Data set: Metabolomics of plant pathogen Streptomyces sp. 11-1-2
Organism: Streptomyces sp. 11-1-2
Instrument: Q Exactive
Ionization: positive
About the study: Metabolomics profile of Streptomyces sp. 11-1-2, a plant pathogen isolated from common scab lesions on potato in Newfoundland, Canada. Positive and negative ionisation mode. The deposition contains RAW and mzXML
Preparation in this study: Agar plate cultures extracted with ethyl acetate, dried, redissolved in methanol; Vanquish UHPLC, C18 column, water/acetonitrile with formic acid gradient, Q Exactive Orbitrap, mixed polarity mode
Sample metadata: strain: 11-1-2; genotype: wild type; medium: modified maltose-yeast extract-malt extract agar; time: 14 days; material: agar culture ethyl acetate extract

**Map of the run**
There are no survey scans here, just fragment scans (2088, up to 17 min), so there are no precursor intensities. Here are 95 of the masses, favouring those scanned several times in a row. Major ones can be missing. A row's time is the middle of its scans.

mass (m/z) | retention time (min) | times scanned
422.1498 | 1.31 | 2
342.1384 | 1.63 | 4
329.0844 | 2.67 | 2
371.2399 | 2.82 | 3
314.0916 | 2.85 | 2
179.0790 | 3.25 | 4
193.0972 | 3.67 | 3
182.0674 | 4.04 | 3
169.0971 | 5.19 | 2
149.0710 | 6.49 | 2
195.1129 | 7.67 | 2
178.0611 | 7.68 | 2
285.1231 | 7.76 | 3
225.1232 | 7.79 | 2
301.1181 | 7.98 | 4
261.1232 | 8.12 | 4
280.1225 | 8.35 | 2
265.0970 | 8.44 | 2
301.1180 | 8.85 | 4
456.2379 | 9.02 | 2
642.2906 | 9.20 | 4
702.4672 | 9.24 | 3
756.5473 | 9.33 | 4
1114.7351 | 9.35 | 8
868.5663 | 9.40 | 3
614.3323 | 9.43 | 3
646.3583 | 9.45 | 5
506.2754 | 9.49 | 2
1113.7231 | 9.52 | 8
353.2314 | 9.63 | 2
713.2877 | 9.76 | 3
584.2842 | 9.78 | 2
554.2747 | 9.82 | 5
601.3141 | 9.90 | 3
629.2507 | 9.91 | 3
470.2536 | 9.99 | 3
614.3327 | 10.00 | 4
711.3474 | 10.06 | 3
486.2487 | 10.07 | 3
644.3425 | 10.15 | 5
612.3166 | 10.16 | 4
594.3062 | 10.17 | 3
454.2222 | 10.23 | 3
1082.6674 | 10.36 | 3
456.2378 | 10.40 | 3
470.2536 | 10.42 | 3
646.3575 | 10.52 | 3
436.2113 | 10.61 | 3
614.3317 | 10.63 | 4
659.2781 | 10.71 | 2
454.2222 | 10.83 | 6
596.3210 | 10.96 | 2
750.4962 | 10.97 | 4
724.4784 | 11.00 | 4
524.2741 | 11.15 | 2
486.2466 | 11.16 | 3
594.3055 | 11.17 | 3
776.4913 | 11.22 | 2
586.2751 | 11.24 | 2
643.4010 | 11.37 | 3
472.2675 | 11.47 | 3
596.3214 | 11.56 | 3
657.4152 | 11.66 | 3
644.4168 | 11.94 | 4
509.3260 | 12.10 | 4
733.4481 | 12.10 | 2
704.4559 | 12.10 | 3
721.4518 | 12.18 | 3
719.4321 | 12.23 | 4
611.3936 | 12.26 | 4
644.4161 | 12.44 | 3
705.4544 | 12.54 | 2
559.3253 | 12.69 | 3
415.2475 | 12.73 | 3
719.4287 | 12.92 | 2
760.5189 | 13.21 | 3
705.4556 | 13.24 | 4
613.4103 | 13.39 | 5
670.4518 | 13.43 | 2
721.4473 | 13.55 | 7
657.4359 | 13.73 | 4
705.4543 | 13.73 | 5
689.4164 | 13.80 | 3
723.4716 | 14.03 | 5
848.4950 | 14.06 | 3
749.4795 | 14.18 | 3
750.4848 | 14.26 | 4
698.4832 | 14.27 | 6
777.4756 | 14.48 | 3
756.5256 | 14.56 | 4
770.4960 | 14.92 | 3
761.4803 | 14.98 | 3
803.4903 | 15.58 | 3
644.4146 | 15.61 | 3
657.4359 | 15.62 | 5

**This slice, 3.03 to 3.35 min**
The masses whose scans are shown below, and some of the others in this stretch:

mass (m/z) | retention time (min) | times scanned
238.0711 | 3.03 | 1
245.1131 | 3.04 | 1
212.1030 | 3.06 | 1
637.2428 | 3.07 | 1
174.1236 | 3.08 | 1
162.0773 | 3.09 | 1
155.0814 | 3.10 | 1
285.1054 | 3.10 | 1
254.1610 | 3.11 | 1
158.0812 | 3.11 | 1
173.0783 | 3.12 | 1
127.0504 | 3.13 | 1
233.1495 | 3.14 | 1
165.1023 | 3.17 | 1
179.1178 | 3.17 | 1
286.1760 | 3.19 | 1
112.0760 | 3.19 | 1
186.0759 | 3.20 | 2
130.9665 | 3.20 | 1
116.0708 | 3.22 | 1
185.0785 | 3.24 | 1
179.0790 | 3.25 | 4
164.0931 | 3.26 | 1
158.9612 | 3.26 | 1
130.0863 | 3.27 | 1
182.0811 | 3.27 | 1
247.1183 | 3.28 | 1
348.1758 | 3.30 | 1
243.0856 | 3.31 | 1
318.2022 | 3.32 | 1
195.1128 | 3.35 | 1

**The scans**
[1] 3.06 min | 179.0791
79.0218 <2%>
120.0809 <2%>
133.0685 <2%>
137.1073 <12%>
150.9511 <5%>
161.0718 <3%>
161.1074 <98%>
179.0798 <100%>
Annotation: The ion is C7H12N2NaO2+. This ion alone may not settle the call.

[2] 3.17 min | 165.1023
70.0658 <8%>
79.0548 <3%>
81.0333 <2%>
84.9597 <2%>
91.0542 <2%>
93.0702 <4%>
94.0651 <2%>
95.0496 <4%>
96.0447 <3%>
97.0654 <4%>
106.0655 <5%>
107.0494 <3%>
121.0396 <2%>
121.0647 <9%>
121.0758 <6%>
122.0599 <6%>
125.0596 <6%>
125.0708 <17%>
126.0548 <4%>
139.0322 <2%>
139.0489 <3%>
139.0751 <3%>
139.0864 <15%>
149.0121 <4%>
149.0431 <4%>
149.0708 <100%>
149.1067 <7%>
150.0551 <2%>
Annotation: The ion is C9H13N2O+. (p = 0.99).
Peak formulas, by exact mass:
- m/z 70.0658 C4H8N+ (loss of C5H5NO)
- m/z 93.0702 C7H9+ (loss of C2H4N2O)
- m/z 95.0496 C6H7O+ (loss of C3H6N2)
- m/z 97.0654 C6H9O+ (loss of C3H4N2)
- m/z 106.0655 C7H8N+ (loss of C2H5NO)
- m/z 121.0647 C8H9O+ (loss of CH4N2)
- m/z 121.0758 C7H9N2+ (loss of C2H4O)
- m/z 122.0599 C7H8NO+ (loss of C2H5N)
- m/z 125.0708 C6H9N2O+ (loss of C3H4)
- m/z 139.0864 C7H11N2O+ (loss of C2H2)
- m/z 149.0708 C8H9N2O+ (loss of CH4)

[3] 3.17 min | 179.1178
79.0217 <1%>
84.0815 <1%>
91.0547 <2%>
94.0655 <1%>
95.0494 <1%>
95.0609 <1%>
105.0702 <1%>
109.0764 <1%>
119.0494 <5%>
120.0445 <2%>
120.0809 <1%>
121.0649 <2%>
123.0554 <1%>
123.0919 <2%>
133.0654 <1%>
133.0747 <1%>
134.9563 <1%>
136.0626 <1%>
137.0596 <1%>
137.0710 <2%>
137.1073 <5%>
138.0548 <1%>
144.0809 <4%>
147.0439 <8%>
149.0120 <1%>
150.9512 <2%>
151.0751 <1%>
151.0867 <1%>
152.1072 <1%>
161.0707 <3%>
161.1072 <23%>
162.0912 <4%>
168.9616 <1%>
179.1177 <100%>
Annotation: The ion is C10H15N2O+. (p = 0.99).
Peak formulas, by exact mass:
- m/z 84.0815 C5H10N+ (loss of C5H5NO)
- m/z 91.0547 C7H7+ (loss of C3H8N2O)
- m/z 105.0702 C8H9+ (loss of C2H6N2O)
- m/z 109.0764 C6H9N2+ (loss of C4H6O)
- m/z 119.0494 C8H7O+ (loss of C2H8N2)
- m/z 120.0445 C7H6NO+ (loss of C3H9N)
- m/z 121.0649 C8H9O+ (loss of C2H6N2)
- m/z 123.0919 C7H11N2+ (loss of C3H4O)
- m/z 133.0654 C9H9O+ (loss of CH6N2)
- m/z 137.0710 C7H9N2O+ (loss of C3H6)
- m/z 137.1073 C8H13N2+ (loss of C2H2O)
- m/z 144.0809 C10H10N+ (loss of H2O + NH3)
- m/z 151.0867 C8H11N2O+ (loss of C2H4)
- m/z 161.1072 C10H13N2+ (loss of H2O)
- m/z 162.0912 C10H12NO+ (loss of NH3)
- m/z 179.1177 C10H15N2O+ precursor

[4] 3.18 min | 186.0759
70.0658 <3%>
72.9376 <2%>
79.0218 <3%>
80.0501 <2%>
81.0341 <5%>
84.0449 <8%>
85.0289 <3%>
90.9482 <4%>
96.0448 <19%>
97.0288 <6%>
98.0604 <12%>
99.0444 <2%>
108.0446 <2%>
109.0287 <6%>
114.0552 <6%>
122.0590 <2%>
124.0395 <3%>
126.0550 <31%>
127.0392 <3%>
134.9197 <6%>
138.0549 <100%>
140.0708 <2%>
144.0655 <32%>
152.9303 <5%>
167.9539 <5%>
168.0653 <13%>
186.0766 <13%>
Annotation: The ion is C8H12NO4+. (p = 1.00). Likely class: Organooxygen compounds.
Peak formulas, by exact mass:
- m/z 81.0341 C5H5O+ (loss of C3H7NO3)
- m/z 84.0449 C4H6NO+ (loss of C4H6O3)
- m/z 96.0448 C5H6NO+ (loss of C3H6O3)
- m/z 97.0288 C5H5O2+ (loss of C3H7NO2)
- m/z 98.0604 C5H8NO+ (loss of C3H4O3)
- m/z 109.0287 C6H5O2+ (loss of C2H7NO2)
- m/z 114.0552 C5H8NO2+ (loss of C3H4O2)
- m/z 126.0550 C6H8NO2+ (loss of C2H4O2)
- m/z 138.0549 C7H8NO2+ (loss of CH4O2)
- m/z 144.0655 C6H10NO3+ (loss of C2H2O)
- m/z 168.0653 C8H10NO3+ (loss of H2O)
- m/z 186.0766 C8H12NO4+ precursor

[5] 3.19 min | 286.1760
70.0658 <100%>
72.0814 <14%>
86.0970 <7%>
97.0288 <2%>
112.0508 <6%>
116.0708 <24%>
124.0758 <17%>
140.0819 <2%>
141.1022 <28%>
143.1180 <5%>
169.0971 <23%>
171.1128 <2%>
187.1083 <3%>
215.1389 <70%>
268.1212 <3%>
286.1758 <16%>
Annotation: Tentatively Ala-Pro-Val, CC(N)C(=O)N1CCCC1C(=O)NC(C(=O)O)C(C)C or a related isomer (C13H23N3O4, [M+H]+). (p = 0.64).
Peak formulas, by exact mass:
- m/z 70.0658 C4H8N+
- m/z 72.0814 C4H10N+
- m/z 86.0970 C5H12N+
- m/z 112.0508 C4H6N3O+ (loss of C9H18O3)
- m/z 116.0708 C5H10NO2+ (loss of C8H14N2O2)
- m/z 124.0758 C7H10NO+ (loss of C6H14N2O3)
- m/z 141.1022 C7H13N2O+ (loss of C6H11NO3)
- m/z 143.1180 C7H15N2O+ (loss of C6H9NO3)
- m/z 169.0971 C8H13N2O2+ (loss of C5H11NO2)
- m/z 215.1389 C10H19N2O3+ (loss of C3H5NO)
- m/z 286.1758 C13H24N3O4+ precursor

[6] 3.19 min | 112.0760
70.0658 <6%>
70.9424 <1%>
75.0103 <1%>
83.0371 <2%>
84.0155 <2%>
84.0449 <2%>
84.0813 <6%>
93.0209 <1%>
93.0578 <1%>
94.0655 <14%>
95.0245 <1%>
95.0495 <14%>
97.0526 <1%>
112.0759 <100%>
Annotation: The ion is C6H10NO+. (p = 1.00).
Peak formulas, by exact mass:
- m/z 70.0658 C4H8N+ (loss of C2H2O)
- m/z 84.0449 C4H6NO+ (loss of C2H4)
- m/z 84.0813 C5H10N+ (loss of CO)
- m/z 94.0655 C6H8N+ (loss of H2O)
- m/z 95.0495 C6H7O+ (loss of NH3)
- m/z 112.0759 C6H10NO+ precursor

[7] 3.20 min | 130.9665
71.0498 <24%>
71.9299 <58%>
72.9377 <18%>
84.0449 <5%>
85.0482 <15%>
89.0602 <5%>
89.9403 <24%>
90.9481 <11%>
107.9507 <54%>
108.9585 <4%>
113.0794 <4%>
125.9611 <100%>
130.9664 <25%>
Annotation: Likely inorganic or metal-containing ion. (p = 0.80)

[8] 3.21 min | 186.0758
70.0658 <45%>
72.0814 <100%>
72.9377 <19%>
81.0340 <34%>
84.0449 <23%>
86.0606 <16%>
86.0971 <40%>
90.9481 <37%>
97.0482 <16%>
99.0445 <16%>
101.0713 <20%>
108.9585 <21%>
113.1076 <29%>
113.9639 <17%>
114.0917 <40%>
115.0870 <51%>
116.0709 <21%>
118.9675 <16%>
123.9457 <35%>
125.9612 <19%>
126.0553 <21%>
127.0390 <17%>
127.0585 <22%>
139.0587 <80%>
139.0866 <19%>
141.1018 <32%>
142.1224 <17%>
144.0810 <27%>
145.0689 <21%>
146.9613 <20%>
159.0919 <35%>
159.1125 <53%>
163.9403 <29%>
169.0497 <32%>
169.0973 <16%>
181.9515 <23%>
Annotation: The ion is C8H12NO4+. A better scan would help confirm this. Much of the strong signal is not assigned to this ion.

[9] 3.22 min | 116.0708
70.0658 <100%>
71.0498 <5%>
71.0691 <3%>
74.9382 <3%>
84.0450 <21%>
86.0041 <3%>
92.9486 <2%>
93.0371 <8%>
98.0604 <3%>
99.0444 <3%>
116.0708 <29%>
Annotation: The ion is C5H10NO2+. (p = 0.99).
Peak formulas, by exact mass:
- m/z 70.0658 C4H8N+ (loss of CH2O2)
- m/z 71.0498 C4H7O+ (loss of CH3NO)
- m/z 84.0450 C4H6NO+ (loss of CH4O)
- m/z 116.0708 C5H10NO2+ precursor

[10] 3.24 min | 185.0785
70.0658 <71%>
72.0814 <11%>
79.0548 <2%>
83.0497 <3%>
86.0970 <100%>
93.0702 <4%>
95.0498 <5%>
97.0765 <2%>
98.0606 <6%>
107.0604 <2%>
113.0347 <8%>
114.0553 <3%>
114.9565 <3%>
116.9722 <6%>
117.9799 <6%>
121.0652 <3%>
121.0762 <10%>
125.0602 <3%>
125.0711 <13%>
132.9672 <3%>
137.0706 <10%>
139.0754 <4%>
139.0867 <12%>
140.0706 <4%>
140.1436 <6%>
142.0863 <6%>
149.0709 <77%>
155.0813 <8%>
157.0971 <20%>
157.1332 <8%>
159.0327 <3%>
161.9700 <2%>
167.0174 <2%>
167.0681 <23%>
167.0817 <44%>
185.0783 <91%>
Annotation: Mass differences fit H2O to 167.0681. Small ions: 155.0813 C7H11N2O2+, 139.0867 C7H11N2O+, 125.0711 C6H9N2O+, 121.0762 C7H9N2+, 113.0347 C4H5N2O2+.

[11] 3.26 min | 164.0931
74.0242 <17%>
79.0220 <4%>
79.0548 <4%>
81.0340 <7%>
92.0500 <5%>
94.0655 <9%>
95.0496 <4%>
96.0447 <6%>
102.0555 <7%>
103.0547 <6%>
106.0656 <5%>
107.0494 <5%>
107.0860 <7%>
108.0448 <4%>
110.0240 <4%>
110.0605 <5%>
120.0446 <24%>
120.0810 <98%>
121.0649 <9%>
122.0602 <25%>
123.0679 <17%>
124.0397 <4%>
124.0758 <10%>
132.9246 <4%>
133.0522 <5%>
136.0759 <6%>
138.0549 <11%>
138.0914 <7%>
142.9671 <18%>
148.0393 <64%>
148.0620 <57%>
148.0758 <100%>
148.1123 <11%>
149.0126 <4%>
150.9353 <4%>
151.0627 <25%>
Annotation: Small ions: 148.0620 C6H6N5+, 136.0759 C8H10NO+, 124.0758 C7H10NO+, 122.0602 C7H8NO+, 121.0649 C8H9O+, 120.0810 C8H10N+, 107.0860 C8H11+, 106.0656 C7H8N+, 103.0547 C8H7+, 102.0555 C4H8NO2+, 96.0447 C5H6NO+, 94.0655 C6H8N+, 74.0242 C2H4NO2+. Often a marker: 120.0810 (phenylalanine immonium); isomers are possible.

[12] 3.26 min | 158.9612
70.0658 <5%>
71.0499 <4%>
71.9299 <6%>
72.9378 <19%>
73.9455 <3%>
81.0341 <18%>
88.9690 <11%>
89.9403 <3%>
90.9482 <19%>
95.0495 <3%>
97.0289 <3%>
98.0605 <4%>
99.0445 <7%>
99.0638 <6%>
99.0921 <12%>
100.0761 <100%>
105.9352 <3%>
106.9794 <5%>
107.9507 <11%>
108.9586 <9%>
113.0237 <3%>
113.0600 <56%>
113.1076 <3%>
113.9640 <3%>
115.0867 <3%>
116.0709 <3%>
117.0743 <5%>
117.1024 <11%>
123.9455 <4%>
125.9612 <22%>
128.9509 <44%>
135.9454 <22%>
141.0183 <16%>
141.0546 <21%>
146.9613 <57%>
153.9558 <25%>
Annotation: Likely inorganic or metal-containing ion. A better scan would help confirm this. (p = 0.77)

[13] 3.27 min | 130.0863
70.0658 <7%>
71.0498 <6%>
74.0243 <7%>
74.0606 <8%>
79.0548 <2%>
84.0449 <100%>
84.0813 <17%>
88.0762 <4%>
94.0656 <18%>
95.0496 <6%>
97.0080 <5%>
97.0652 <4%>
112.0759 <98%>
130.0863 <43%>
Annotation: The ion is C6H12NO2+. (p = 1.00).
Peak formulas, by exact mass:
- m/z 70.0658 C4H8N+ (loss of C2H4O2)
- m/z 71.0498 C4H7O+ (loss of C2H5NO)
- m/z 74.0243 C2H4NO2+ (loss of C4H8)
- m/z 74.0606 C3H8NO+ (loss of C3H4O)
- m/z 84.0449 C4H6NO+ (loss of C2H6O)
- m/z 84.0813 C5H10N+ (loss of CH2O2)
- m/z 88.0762 C4H10NO+ (loss of C2H2O)
- m/z 94.0656 C6H8N+ (loss of 2 H2O)
- m/z 95.0496 C6H7O+ (loss of H2O + NH3)
- m/z 112.0759 C6H10NO+ (loss of H2O)
- m/z 130.0863 C6H12NO2+ precursor
Candidates for C6H11NO2 [M+H]+, with the chance of each:
- vigabatrin, C=CC(N)CCC(=O)O (16%)
- 5-hydroxy-3-iminohexan-2-one, CC(=O)C(=N)CC(C)O (5%)
- not listed (79%)

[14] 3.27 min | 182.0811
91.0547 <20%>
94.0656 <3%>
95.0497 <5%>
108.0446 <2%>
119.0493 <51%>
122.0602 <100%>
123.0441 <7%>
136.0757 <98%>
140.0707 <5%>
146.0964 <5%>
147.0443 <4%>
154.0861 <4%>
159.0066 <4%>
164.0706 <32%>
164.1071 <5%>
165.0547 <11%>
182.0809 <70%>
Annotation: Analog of Hydroxyphenyllactic acid (O=C(O)C(O)Cc1ccc(O)cc1); mass difference -0.9840, +HN -O. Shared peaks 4, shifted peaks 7. That gives C9H11NO3 ([M+H]+). The link is tentative.
Peak formulas, by exact mass:
- m/z 91.0547 C7H7+ (loss of C2H5NO3)
- m/z 94.0656 C6H8N+ (loss of C3H4O3)
- m/z 95.0497 C6H7O+ (loss of C3H5NO2)
- m/z 119.0493 C8H7O+ (loss of CH5NO2)
- m/z 122.0602 C7H8NO+ (loss of C2H4O2)
- m/z 123.0441 C7H7O2+ (loss of C2H5NO)
- m/z 136.0757 C8H10NO+ (loss of CH2O2)
- m/z 147.0443 C9H7O2+ (loss of H2O + NH3)
- m/z 164.0706 C9H10NO2+ (loss of H2O)
- m/z 165.0547 C9H9O3+ (loss of NH3)
- m/z 182.0809 C9H12NO3+ precursor

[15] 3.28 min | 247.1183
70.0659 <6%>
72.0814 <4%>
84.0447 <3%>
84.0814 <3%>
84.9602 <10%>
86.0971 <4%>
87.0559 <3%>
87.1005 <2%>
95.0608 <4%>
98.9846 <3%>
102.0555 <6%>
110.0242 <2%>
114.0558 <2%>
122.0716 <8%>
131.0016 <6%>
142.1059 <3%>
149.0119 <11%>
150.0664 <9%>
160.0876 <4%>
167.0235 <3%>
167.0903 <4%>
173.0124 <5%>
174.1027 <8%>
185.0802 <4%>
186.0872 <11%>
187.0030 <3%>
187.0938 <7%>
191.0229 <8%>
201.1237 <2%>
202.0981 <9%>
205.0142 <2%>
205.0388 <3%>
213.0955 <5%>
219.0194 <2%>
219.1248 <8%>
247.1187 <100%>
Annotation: Mass differences fit CO to 219.1248, CH3NO to 202.0981. Small ions: 174.1027 C10H12N3+, 160.0876 C9H10N3+, 122.0716 C6H8N3+, 110.0242 C5H4NO2+, 102.0555 C4H8NO2+, 95.0608 C5H7N2+, 87.0559 C3H7N2O+, 86.0971 C5H12N+, 84.0814 C5H10N+, 84.0447 C4H6NO+, 72.0814 C4H10N+. Often a marker: 86.0971 (leucine or isoleucine immonium), 84.0814 (lysine or pipecolate immonium), 84.0447 (glutamate or glutamine fragment); isomers are possible.

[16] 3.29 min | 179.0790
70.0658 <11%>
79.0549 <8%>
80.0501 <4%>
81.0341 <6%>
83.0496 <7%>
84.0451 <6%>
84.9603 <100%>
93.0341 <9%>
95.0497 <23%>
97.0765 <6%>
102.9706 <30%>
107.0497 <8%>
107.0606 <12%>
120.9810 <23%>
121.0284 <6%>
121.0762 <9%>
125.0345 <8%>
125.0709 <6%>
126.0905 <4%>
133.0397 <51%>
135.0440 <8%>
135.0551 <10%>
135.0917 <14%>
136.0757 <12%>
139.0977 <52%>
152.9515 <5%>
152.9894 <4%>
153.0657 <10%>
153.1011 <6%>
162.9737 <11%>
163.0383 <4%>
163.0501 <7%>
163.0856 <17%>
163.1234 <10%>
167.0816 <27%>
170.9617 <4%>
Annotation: Best ion formula, uncertain: C7H12N2NaO2+. This ion alone may not settle the call. Much of the strong signal is not assigned to this ion.

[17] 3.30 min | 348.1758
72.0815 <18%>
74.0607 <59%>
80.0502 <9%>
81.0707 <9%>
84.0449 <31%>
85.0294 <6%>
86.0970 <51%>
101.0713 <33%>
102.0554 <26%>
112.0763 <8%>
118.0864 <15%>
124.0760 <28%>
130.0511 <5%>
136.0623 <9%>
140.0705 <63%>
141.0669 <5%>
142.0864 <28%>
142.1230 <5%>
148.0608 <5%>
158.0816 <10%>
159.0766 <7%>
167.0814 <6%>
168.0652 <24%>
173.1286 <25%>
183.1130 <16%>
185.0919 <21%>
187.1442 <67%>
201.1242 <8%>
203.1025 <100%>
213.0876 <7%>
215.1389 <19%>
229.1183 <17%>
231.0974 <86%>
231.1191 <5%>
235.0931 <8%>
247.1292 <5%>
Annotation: C14H26N3O7+; most likely C14H25N3O7 as [M+H]+. No structure assigned. (p = 0.97).
Peak formulas, by exact mass:
- m/z 72.0815 C4H10N+
- m/z 74.0607 C3H8NO+
- m/z 80.0502 C5H6N+
- m/z 81.0707 C6H9+
- m/z 84.0449 C4H6NO+
- m/z 85.0294 C4H5O2+
- m/z 86.0970 C5H12N+
- m/z 101.0713 C4H9N2O+
- m/z 102.0554 C4H8NO2+
- m/z 112.0763 C6H10NO+
- m/z 118.0864 C5H12NO2+
- m/z 124.0760 C7H10NO+
- m/z 130.0511 C5H8NO3+
- m/z 140.0705 C7H10NO2+
- m/z 141.0669 C6H9N2O2+
- m/z 142.0864 C7H12NO2+
- m/z 142.1230 C8H16NO+
- m/z 148.0608 C5H10NO4+
- m/z 158.0816 C7H12NO3+ (loss of C7H14N2O4)
- m/z 159.0766 C6H11N2O3+ (loss of C8H15NO4)
- m/z 167.0814 C8H11N2O2+ (loss of C6H15NO5)
- m/z 168.0652 C8H10NO3+ (loss of C6H16N2O4)
- m/z 173.1286 C8H17N2O2+ (loss of C6H9NO5)
- m/z 183.1130 C9H15N2O2+ (loss of C5H11NO5)
- m/z 185.0919 C8H13N2O3+ (loss of C6H13NO4)
- m/z 187.1442 C9H19N2O2+ (loss of C5H7NO5)
- m/z 201.1242 C9H17N2O3+ (loss of C5H9NO4)
- m/z 203.1025 C8H15N2O4+ (loss of C6H11NO3)
- m/z 213.0876 C9H13N2O4+ (loss of C5H13NO3)
- m/z 215.1389 C10H19N2O3+ (loss of C4H7NO4)
- m/z 229.1183 C10H17N2O4+ (loss of C4H9NO3)
- m/z 231.0974 C9H15N2O5+ (loss of C5H11NO2)
- m/z 235.0931 C8H15N2O6+ (loss of C6H11NO)
- m/z 247.1292 C10H19N2O5+ (loss of C4H7NO2)
Candidates for C14H25N3O7 [M+H]+, with the chance of each:
- Thr-Glu-Val, CC(C)C(NC(=O)C(CCC(=O)O)NC(=O)C(N)C(C)O)C(=O)O (16%)
- Ile-Asp-Thr, CCC(C)C(N)C(=O)NC(CC(=O)O)C(=O)NC(C(=O)O)C(C)O (3%)
- not listed (81%)

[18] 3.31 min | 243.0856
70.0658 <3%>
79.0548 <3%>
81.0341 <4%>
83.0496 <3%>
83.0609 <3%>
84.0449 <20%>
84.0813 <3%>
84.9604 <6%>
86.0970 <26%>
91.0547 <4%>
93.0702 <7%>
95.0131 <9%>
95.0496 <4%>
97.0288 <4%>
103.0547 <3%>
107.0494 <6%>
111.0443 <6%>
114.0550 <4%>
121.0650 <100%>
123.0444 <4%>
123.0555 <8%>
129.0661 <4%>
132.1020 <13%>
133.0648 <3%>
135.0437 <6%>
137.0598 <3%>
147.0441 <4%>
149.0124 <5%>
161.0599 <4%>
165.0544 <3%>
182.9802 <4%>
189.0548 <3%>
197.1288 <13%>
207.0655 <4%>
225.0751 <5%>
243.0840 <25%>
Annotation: Small ions: 123.0555 C6H7N2O+, 121.0650 C8H9O+, 111.0443 C6H7O2+, 107.0494 C7H7O+, 95.0131 C5H3O2+, 93.0702 C7H9+, 84.0449 C4H6NO+. Often a marker: 84.0449 (glutamate or glutamine fragment); isomers are possible.

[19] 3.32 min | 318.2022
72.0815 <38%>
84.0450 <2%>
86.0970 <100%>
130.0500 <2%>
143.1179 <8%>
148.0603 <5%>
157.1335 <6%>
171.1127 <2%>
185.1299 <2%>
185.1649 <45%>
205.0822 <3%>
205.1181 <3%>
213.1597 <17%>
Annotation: C14H28N3O5+; most likely C14H27N3O5 as [M+H]+. No structure assigned. (p = 0.99).
Peak formulas, by exact mass:
- m/z 72.0815 C4H10N+
- m/z 86.0970 C5H12N+
- m/z 143.1179 C7H15N2O+ (loss of C7H13NO4)
- m/z 148.0603 C5H10NO4+ (loss of C9H18N2O)
- m/z 157.1335 C8H17N2O+ (loss of C6H11NO4)
- m/z 185.1649 C10H21N2O+ (loss of C4H7NO4)
- m/z 213.1597 C11H21N2O2+ (loss of C3H7NO3)
Candidates for C14H27N3O5 [M+H]+, with the chance of each:
- Val-Ile-Ser, CCC(C)C(NC(=O)C(N)C(C)C)C(=O)NC(CO)C(=O)O (13%)
- Val-Leu-Ser, CC(C)CC(NC(=O)C(N)C(C)C)C(=O)NC(CO)C(=O)O (6%)
- Ile-Val-Ser, CCC(C)C(N)C(=O)NC(C(=O)NC(CO)C(=O)O)C(C)C (6%)
- Leu-Val-Ser, CC(C)CC(N)C(=O)NC(C(=O)NC(CO)C(=O)O)C(C)C (3%)
- not listed (72%)

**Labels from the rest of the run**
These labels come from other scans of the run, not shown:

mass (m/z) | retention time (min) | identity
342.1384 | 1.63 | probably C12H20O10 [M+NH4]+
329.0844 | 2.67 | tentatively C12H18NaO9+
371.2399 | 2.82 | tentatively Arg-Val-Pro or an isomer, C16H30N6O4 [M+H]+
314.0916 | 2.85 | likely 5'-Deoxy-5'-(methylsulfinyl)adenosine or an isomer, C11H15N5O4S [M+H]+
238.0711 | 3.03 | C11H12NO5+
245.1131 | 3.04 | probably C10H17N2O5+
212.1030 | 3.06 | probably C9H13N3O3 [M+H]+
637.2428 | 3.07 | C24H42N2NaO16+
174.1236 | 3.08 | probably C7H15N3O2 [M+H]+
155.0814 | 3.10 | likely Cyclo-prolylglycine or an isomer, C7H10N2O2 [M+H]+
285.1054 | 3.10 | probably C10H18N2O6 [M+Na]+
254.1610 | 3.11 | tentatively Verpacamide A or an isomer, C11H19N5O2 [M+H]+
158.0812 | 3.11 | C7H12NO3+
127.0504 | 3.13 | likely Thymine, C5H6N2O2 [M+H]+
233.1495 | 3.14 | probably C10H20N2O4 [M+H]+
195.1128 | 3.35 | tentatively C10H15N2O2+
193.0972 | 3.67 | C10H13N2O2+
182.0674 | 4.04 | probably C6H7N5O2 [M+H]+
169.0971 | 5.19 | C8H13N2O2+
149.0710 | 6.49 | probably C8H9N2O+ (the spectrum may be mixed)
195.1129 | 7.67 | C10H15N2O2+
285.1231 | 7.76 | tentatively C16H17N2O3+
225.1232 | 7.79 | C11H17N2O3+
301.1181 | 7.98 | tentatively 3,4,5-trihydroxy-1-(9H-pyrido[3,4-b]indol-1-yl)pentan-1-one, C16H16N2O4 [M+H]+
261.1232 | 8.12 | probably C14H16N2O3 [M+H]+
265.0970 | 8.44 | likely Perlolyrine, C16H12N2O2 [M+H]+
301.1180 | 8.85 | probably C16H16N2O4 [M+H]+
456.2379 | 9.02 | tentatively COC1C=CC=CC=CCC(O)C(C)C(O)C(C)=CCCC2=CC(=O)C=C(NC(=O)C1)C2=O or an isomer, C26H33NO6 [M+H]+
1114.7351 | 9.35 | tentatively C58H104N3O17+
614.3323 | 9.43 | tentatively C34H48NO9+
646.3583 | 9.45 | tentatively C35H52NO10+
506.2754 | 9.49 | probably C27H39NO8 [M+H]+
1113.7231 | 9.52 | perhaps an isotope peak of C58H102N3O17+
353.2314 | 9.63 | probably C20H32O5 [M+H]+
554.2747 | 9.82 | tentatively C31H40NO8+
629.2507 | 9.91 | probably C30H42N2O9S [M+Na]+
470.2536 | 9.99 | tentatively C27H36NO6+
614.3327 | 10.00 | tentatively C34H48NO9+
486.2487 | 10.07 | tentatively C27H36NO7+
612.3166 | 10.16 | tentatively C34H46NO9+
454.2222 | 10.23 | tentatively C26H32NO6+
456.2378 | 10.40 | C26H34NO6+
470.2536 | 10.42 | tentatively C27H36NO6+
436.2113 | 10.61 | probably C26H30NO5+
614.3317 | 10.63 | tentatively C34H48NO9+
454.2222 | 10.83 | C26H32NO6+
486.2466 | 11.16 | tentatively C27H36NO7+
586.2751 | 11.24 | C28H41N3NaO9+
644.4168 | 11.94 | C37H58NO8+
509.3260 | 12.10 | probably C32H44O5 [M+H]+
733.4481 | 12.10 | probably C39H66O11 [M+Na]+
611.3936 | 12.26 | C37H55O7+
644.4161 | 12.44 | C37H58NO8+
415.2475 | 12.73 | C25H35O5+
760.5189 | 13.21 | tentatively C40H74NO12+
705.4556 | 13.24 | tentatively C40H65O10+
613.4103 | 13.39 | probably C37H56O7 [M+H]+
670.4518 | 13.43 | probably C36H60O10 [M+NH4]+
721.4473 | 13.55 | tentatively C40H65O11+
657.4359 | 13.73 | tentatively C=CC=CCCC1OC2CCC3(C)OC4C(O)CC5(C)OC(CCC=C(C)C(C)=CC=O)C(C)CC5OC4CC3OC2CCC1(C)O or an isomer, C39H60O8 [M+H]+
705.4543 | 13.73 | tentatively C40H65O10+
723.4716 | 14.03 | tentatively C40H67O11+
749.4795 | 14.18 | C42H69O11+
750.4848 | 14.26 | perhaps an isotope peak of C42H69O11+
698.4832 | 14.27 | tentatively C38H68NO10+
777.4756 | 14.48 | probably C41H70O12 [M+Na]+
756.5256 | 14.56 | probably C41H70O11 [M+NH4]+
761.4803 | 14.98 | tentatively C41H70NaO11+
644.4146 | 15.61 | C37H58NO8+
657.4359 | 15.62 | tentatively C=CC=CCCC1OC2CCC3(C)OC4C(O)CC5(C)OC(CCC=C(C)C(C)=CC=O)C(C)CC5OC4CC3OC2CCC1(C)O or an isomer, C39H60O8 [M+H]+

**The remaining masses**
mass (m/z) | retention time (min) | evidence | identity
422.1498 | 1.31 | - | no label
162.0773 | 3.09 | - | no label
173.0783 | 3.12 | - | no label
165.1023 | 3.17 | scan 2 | C9H13N2O+
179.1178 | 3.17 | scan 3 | C10H15N2O+
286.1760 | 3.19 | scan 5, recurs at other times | tentatively Ala-Pro-Val or an isomer, C13H23N3O4 [M+H]+ (perhaps background, or a peak's tail)
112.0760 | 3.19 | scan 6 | C6H10NO+
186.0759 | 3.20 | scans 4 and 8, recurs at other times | C8H12NO4+ (perhaps background, or a peak's tail)
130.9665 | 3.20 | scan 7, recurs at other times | probably an inorganic or metal-containing ion (perhaps background, or a peak's tail)
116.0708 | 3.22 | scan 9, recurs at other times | C5H10NO2+ (perhaps background, or a peak's tail)
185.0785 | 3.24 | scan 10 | no label
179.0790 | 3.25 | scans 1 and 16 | probably C7H12N2NaO2+
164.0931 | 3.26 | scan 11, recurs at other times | no label (perhaps background, or a peak's tail)
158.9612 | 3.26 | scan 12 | probably an inorganic or metal-containing ion
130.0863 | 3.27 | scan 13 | C6H12NO2+
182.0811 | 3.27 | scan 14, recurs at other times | probably C9H11NO3 [M+H]+ (perhaps background, or a peak's tail)
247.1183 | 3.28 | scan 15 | no label
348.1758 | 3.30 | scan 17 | probably C14H25N3O7 [M+H]+
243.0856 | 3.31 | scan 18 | no label
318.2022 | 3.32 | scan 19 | probably C14H27N3O5 [M+H]+
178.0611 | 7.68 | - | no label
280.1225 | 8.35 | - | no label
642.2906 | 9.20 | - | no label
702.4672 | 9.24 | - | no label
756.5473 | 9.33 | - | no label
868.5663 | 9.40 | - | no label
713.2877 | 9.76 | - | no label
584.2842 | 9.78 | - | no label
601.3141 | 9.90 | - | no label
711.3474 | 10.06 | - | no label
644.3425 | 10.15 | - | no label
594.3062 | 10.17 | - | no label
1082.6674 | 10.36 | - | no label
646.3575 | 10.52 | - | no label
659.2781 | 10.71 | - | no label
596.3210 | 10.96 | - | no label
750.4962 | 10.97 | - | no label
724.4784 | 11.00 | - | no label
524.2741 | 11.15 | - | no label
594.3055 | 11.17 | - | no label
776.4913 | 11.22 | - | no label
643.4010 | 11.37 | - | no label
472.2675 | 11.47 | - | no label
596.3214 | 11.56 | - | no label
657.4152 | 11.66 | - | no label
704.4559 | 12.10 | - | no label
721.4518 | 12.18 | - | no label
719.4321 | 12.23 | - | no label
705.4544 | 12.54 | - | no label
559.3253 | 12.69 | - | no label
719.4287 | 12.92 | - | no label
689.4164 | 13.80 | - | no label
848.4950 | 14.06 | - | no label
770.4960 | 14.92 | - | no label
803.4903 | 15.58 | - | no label